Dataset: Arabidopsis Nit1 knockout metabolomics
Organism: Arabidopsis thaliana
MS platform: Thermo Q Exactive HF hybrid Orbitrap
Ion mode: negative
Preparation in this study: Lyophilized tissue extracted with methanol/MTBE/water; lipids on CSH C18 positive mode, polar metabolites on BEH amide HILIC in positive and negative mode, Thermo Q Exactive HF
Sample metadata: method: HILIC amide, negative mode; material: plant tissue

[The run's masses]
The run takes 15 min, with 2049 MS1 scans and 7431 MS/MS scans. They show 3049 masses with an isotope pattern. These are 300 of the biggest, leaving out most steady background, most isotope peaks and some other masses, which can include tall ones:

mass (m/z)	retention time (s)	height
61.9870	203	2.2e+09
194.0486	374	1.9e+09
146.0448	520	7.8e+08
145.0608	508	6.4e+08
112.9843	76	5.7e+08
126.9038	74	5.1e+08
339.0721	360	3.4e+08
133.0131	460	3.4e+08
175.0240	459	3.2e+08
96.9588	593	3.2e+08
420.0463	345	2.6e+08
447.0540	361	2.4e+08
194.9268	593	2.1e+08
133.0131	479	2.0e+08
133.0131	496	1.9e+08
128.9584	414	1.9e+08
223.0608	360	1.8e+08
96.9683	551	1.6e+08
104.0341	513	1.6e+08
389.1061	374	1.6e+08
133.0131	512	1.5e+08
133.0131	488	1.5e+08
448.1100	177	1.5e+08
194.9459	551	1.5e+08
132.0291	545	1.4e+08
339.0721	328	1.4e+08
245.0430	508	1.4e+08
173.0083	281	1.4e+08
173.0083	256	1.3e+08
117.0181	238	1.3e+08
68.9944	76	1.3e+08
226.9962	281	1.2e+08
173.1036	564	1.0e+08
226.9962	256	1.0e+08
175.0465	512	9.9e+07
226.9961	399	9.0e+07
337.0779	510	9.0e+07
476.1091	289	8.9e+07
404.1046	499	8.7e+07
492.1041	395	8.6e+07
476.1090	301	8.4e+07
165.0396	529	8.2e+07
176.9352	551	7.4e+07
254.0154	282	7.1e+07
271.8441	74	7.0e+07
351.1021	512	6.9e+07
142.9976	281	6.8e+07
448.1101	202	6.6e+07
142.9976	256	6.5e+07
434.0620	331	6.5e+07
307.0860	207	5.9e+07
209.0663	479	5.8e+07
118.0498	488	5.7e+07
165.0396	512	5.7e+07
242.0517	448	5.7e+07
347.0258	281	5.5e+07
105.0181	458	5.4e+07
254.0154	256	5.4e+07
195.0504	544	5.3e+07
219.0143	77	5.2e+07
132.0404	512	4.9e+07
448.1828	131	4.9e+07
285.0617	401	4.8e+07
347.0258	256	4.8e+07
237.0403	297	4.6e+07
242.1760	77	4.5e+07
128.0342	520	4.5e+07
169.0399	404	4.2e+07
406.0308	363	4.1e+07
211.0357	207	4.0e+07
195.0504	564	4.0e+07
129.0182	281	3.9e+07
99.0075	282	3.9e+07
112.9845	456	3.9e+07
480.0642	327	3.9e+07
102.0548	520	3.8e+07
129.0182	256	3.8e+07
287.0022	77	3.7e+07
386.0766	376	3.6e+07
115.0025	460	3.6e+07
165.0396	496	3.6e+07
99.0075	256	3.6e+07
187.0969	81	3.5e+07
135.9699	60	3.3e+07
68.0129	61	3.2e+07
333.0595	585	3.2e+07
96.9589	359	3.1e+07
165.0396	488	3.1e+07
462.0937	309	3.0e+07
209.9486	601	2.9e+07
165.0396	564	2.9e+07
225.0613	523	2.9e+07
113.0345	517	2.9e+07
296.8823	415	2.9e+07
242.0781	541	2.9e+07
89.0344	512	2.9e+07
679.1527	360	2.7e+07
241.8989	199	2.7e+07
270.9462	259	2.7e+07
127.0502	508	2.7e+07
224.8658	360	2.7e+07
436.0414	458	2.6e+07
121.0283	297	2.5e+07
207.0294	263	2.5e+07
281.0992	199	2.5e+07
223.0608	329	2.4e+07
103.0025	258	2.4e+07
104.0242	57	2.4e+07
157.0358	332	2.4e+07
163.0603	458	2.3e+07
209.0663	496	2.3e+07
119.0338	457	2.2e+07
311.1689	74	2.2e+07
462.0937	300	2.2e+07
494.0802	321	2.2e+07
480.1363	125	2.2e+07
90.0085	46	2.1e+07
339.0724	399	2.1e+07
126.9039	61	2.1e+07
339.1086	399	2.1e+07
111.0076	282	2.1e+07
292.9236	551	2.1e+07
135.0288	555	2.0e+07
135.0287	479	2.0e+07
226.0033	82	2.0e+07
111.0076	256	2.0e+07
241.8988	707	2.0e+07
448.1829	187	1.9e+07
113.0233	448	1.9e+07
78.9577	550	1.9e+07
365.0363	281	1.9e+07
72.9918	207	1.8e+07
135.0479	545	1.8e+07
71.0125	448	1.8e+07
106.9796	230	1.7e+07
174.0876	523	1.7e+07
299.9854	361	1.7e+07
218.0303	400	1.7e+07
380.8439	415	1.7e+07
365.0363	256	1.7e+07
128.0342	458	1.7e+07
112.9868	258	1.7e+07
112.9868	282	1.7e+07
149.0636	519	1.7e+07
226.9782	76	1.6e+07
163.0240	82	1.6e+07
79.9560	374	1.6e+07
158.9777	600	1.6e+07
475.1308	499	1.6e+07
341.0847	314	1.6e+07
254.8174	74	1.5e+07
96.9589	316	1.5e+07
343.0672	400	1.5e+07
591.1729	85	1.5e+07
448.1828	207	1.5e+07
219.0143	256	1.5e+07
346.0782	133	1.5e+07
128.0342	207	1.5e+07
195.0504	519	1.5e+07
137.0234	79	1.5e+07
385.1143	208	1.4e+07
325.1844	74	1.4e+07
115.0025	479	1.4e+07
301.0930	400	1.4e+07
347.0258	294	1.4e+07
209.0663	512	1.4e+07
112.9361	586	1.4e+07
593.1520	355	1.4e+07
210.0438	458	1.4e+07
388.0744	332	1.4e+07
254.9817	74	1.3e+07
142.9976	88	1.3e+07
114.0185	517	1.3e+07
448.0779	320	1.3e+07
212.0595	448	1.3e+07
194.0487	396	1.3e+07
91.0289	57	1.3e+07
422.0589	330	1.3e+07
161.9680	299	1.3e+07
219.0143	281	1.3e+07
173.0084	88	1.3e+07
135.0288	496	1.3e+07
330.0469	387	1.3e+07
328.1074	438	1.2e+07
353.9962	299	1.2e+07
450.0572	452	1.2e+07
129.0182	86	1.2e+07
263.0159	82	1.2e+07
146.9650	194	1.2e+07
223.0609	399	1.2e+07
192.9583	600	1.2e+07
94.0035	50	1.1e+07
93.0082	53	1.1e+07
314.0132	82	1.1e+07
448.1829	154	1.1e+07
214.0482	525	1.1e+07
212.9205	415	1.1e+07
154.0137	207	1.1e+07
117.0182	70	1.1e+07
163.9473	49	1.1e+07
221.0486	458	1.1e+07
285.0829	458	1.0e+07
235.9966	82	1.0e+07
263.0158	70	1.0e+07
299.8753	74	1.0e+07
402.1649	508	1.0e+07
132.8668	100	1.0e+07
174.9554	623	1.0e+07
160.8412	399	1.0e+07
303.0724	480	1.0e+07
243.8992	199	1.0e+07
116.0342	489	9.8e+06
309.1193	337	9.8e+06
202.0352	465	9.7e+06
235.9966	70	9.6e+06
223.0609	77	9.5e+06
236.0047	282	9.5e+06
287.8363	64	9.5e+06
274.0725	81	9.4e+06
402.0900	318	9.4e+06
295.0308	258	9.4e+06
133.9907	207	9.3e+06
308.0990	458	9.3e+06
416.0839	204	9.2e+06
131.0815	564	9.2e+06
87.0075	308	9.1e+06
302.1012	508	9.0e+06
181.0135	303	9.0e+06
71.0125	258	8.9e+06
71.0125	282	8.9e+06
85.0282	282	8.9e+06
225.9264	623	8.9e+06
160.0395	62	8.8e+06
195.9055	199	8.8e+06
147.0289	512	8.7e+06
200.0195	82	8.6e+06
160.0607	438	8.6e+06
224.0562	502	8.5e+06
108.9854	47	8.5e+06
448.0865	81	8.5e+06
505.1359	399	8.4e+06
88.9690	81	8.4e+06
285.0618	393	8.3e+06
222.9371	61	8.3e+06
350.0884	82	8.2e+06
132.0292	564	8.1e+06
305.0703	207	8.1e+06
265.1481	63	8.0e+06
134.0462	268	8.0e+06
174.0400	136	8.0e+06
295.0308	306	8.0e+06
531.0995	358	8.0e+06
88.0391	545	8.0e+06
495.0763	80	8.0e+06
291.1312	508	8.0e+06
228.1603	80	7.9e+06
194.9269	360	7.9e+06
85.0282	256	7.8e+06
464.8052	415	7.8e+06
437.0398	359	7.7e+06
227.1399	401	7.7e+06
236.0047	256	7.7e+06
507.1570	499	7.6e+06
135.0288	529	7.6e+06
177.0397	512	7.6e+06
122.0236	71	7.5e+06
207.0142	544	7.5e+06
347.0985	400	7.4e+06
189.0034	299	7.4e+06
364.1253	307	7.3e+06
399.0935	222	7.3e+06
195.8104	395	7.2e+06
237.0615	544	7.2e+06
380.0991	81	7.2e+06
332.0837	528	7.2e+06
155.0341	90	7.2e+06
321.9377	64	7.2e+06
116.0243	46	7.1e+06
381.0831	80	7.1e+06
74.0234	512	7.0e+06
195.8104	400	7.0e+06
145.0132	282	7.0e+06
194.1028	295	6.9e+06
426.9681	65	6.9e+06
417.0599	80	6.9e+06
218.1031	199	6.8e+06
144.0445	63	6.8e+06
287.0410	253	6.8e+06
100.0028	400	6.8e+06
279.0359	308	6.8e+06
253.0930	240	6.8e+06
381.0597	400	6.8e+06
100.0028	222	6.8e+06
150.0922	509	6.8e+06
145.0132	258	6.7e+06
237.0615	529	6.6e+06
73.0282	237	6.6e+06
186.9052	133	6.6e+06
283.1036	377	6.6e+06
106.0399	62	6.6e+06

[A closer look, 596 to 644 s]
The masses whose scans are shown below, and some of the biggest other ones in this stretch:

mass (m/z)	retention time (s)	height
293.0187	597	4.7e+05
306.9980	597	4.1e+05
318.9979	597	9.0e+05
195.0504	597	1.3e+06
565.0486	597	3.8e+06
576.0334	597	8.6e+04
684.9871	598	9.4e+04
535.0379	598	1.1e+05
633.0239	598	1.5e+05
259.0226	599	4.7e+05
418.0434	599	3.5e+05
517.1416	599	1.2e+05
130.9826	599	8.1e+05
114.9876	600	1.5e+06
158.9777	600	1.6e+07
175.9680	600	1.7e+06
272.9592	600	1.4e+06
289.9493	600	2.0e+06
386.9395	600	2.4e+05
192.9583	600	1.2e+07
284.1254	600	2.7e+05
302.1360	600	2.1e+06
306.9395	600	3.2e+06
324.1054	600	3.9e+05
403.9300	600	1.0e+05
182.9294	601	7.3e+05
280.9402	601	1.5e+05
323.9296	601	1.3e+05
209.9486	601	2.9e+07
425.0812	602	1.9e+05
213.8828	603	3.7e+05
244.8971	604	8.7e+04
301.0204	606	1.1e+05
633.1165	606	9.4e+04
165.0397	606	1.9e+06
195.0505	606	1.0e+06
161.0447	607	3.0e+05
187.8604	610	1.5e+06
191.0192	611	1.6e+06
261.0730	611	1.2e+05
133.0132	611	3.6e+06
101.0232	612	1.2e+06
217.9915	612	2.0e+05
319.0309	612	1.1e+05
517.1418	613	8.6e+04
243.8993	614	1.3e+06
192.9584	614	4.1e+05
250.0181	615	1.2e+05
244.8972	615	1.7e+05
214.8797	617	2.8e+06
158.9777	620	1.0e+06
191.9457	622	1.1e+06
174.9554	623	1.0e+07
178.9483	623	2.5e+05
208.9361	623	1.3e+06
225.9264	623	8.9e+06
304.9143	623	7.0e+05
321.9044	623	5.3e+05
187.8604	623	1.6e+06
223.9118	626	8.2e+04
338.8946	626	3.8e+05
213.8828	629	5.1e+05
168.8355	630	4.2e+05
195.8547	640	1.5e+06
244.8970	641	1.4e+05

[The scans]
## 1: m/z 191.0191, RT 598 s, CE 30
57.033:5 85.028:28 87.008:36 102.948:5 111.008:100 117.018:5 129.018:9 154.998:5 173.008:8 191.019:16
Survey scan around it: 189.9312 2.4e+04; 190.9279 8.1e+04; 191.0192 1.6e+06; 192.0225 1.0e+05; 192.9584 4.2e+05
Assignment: [M-H]- of Citric acid (C6H8O7); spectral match. O=C(O)CC(O)(CC(=O)O)C(=O)O. Compound class: Organic acids and derivatives > Carboxylic acids and derivatives.
Assigned peaks: 191.019 = precursor; 173.008 = C6H5O6-; 129.018 = C5H5O4-; 111.008 = C5H3O3-; 87.008 = C3H3O3-; 85.028 = C4H5O2-; 57.033 = C3H5O-

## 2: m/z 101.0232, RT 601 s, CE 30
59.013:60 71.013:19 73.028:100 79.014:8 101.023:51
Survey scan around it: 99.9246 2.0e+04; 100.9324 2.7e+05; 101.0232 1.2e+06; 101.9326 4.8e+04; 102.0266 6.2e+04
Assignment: Ion formula C4H5O3-; adduct and structure open.
Assigned peaks: 101.023 = precursor; 73.028 = C3H5O2-; 71.013 = C3H3O2-; 59.013 = C2H3O2-

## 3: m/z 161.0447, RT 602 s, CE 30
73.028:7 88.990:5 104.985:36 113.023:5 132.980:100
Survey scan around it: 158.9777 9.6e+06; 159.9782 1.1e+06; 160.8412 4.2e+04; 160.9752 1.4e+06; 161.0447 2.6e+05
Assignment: Likely formula C6H10O5 ([M-H]-, ion C6H9O5-). Some main peaks are unassigned, so the spectrum may be mixed. The spectrum may be mixed.

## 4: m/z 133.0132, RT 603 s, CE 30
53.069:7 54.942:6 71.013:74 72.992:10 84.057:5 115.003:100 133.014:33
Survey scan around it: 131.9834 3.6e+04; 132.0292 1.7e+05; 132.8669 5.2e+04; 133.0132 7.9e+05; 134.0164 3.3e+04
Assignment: Ion formula C4H5O5-; adduct and structure open.
Assigned peaks: 133.014 = precursor; 115.003 = C4H3O4-; 72.992 = C2HO3-; 71.013 = C3H3O2-

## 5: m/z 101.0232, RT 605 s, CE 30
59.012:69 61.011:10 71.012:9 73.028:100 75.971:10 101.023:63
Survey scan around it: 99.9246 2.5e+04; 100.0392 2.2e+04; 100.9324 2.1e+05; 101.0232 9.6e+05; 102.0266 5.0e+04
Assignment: Ion formula C4H5O3-; adduct and structure open.
Assigned peaks: 101.023 = precursor; 73.028 = C3H5O2-; 71.012 = C3H3O2-; 59.012 = C2H3O2-

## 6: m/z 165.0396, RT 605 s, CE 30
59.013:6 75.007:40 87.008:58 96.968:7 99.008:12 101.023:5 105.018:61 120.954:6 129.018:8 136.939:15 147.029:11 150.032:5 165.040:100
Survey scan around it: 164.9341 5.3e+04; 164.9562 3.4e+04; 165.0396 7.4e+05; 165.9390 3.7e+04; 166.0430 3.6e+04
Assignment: Ion formula probably C5H9O6-.
Assigned peaks: 165.040 = precursor; 147.029 = C5H7O5-; 129.018 = C5H5O4-; 105.018 = C3H5O4-; 101.023 = C4H5O3-; 99.008 = C4H3O3-; 87.008 = C3H3O3-; 75.007 = C2H3O3-; 59.013 = C2H3O2-

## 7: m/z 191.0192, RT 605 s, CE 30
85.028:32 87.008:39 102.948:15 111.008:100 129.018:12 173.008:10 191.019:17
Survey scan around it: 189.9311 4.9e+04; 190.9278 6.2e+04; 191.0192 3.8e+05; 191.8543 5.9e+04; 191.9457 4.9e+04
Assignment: [M-H]-, C6H8O7, C(=O)(O)CC(O)(CC(=O)O)C(=O)O, Citric acid [level 2]. Class: Carboxylic acids and derivatives.
Assigned peaks: 191.019 = precursor; 173.008 = C6H5O6-; 129.018 = C5H5O4-; 111.008 = C5H3O3-; 87.008 = C3H3O3-; 85.028 = C4H5O2-

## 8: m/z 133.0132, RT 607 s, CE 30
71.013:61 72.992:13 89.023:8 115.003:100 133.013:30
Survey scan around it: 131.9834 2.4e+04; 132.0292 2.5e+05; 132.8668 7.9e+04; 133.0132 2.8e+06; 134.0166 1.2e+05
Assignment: Ion formula C4H5O5-; adduct and structure open.
Assigned peaks: 133.013 = precursor; 115.003 = C4H3O4-; 89.023 = C3H5O3-; 72.992 = C2HO3-; 71.013 = C3H3O2-

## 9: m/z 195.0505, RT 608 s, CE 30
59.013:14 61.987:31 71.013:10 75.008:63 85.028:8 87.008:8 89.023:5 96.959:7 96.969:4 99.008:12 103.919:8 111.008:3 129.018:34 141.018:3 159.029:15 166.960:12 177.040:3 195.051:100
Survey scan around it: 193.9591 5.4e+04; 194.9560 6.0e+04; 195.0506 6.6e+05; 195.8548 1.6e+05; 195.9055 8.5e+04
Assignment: Ion formula C6H11O7-; adduct and structure open. Class: Organooxygen compounds.
Assigned peaks: 195.051 = precursor; 159.029 = C6H7O5-; 141.018 = C6H5O4-; 129.018 = C5H5O4-; 111.008 = C5H3O3-; 99.008 = C4H3O3-; 89.023 = C3H5O3-; 87.008 = C3H3O3-; 85.028 = C4H5O2-; 75.008 = C2H3O3-; 71.013 = C3H3O2-; 59.013 = C2H3O2-

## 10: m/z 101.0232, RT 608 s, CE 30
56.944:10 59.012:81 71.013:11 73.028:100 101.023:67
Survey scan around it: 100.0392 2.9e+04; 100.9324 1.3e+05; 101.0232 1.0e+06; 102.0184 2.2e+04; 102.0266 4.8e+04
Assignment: Ion formula C4H5O3-; adduct and structure open.
Assigned peaks: 101.023 = precursor; 73.028 = C3H5O2-; 71.013 = C3H3O2-; 59.012 = C2H3O2-

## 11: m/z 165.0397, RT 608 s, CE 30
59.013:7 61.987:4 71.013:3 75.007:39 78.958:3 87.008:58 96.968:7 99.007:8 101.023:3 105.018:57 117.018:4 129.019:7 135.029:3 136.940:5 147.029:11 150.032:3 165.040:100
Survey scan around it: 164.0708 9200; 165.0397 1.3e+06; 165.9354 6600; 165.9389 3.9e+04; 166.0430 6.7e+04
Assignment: Ion formula probably C5H9O6-.
Assigned peaks: 165.040 = precursor; 147.029 = C5H7O5-; 135.029 = C4H7O5-; 129.019 = C5H5O4-; 117.018 = C4H5O4-; 105.018 = C3H5O4-; 101.023 = C4H5O3-; 99.007 = C4H3O3-; 87.008 = C3H3O3-; 75.007 = C2H3O3-; 71.013 = C3H3O2-; 59.013 = C2H3O2-

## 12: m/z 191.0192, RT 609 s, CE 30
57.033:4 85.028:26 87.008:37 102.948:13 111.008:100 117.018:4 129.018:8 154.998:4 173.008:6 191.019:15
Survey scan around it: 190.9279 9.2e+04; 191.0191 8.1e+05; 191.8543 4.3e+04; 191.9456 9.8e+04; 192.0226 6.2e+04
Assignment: [M-H]-, C6H8O7, O=C(O)CC(O)(CC(=O)O)C(=O)O, Citric acid [level 2]. Compound class: Organic acids and derivatives / Carboxylic acids and derivatives.
Assigned peaks: 191.019 = precursor; 173.008 = C6H5O6-; 129.018 = C5H5O4-; 111.008 = C5H3O3-; 87.008 = C3H3O3-; 85.028 = C4H5O2-; 57.033 = C3H5O-

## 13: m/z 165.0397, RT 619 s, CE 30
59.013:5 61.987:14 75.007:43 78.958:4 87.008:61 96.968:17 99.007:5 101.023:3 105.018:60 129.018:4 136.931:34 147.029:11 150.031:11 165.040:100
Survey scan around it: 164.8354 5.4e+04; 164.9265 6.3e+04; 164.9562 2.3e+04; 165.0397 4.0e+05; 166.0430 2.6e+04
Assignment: Ion formula probably C5H9O6-. A better scan would help confirm this.
Assigned peaks: 165.040 = precursor; 147.029 = C5H7O5-; 129.018 = C5H5O4-; 105.018 = C3H5O4-; 101.023 = C4H5O3-; 99.007 = C4H3O3-; 87.008 = C3H3O3-; 75.007 = C2H3O3-; 59.013 = C2H3O2-

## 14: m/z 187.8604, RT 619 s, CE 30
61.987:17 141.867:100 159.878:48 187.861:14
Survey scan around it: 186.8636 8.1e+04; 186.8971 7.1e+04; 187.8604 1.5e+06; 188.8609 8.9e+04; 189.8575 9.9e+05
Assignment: Reads as inorganic or metal-containing ion.

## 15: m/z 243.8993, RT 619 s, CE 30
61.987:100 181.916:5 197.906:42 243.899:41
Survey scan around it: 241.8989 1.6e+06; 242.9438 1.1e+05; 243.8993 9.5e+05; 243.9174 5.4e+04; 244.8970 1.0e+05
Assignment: Reads as inorganic or metal-containing ion. A better scan would help confirm this.

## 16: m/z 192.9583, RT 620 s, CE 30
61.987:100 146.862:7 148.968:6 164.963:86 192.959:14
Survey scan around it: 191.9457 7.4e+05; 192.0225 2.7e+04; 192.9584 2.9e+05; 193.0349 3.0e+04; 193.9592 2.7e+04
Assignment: Reads as inorganic or metal-containing ion. A better scan would help confirm this.

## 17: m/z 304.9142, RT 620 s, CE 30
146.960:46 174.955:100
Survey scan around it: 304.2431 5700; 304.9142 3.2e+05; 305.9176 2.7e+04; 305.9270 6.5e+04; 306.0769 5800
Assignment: Reads as inorganic or metal-containing ion. A better scan would help confirm this.

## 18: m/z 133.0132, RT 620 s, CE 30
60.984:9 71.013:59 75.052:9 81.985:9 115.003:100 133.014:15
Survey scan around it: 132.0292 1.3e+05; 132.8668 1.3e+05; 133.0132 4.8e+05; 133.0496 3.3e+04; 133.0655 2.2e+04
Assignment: Ion formula probably C4H5O5-. A better scan would help confirm this.
Assigned peaks: 133.014 = precursor; 115.003 = C4H3O4-; 71.013 = C3H3O2-

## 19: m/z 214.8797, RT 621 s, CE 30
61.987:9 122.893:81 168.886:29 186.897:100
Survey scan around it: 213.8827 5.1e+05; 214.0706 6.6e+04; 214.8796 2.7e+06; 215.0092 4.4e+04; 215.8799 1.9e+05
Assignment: Reads as inorganic or metal-containing ion.

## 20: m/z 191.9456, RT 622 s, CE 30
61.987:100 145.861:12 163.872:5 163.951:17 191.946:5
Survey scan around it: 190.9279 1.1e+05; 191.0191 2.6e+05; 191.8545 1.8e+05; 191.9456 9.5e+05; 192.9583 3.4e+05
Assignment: Reads as inorganic or metal-containing ion.

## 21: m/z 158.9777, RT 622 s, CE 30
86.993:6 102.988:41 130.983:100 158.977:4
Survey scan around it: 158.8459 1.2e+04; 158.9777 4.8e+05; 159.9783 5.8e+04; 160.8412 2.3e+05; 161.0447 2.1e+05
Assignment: Reads as magnesium adduct ion (MgC3H3O6-).

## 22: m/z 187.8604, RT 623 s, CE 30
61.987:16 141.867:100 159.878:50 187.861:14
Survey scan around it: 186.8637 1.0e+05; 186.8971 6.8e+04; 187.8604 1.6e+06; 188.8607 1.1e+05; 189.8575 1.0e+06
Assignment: Reads as inorganic or metal-containing ion.

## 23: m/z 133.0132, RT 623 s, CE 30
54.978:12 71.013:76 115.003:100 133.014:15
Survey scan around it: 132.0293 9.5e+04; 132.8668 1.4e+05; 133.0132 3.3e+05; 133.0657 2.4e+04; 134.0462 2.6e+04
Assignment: Ion formula C4H5O5-; adduct and structure open. A better scan would help confirm this.
Assigned peaks: 133.014 = precursor; 115.003 = C4H3O4-; 71.013 = C3H3O2-

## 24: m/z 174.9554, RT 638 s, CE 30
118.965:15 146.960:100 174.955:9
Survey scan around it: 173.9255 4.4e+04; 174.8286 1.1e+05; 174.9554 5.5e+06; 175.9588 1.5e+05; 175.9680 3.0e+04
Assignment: Reads as inorganic or metal-containing ion. A better scan would help confirm this.

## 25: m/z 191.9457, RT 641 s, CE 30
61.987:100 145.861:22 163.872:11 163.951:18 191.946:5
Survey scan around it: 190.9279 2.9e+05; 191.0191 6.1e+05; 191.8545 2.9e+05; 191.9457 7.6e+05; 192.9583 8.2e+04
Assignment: Reads as inorganic or metal-containing ion.

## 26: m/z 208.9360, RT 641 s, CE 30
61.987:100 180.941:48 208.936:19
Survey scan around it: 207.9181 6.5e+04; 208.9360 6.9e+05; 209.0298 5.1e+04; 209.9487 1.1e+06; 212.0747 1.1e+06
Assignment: Reads as inorganic or metal-containing ion.

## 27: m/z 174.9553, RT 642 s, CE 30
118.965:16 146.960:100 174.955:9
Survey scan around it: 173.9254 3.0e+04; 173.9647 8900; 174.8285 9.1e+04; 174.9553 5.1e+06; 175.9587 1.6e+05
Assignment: Reads as inorganic or metal-containing ion.

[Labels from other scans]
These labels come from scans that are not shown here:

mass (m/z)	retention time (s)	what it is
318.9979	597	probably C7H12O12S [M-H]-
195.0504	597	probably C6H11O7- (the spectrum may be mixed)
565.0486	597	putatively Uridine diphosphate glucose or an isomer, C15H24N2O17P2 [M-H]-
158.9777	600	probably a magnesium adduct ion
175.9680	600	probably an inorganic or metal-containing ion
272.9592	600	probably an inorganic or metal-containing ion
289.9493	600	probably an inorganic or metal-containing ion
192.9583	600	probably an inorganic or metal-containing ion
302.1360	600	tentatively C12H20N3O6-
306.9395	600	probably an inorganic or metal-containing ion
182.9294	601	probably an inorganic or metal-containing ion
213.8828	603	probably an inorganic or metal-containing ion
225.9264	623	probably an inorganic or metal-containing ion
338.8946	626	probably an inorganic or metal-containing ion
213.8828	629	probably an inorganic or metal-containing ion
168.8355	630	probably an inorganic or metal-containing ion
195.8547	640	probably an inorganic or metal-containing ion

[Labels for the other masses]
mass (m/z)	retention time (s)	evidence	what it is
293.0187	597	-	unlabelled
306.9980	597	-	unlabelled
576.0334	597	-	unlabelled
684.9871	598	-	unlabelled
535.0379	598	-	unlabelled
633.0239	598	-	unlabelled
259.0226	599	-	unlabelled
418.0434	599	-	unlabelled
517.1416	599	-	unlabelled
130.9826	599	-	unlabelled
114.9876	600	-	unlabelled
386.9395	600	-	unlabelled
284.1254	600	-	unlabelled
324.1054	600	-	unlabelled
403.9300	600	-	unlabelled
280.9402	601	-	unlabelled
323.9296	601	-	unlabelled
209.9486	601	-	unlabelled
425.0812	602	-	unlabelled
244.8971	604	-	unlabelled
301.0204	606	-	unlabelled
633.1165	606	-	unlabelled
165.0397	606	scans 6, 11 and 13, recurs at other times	tentatively C5H9O6- (perhaps background, or a peak's tail)
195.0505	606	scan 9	C6H11O7-
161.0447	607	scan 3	probably C6H10O5 [M-H]- (the spectrum may be mixed)
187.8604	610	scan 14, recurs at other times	probably an inorganic or metal-containing ion (perhaps background, or a peak's tail)
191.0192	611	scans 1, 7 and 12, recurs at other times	putatively Citric acid, C6H8O7 [M-H]- (perhaps background, or a peak's tail)
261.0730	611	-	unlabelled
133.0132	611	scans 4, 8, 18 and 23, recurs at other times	C4H5O5- (perhaps background, or a peak's tail)
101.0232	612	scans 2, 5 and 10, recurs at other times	C4H5O3- (perhaps background, or a peak's tail)
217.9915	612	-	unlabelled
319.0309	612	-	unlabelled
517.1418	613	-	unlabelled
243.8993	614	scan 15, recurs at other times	probably an inorganic or metal-containing ion (perhaps background, or a peak's tail)
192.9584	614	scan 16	probably an inorganic or metal-containing ion
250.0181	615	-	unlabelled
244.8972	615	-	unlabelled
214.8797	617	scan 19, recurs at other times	probably an inorganic or metal-containing ion (perhaps background, or a peak's tail)
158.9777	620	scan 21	probably a magnesium adduct ion
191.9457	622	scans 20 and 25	probably an inorganic or metal-containing ion
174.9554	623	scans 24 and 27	probably an inorganic or metal-containing ion
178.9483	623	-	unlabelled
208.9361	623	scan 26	probably an inorganic or metal-containing ion
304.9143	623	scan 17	probably an inorganic or metal-containing ion
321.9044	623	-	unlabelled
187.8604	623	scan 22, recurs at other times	probably an inorganic or metal-containing ion (perhaps background, or a peak's tail)
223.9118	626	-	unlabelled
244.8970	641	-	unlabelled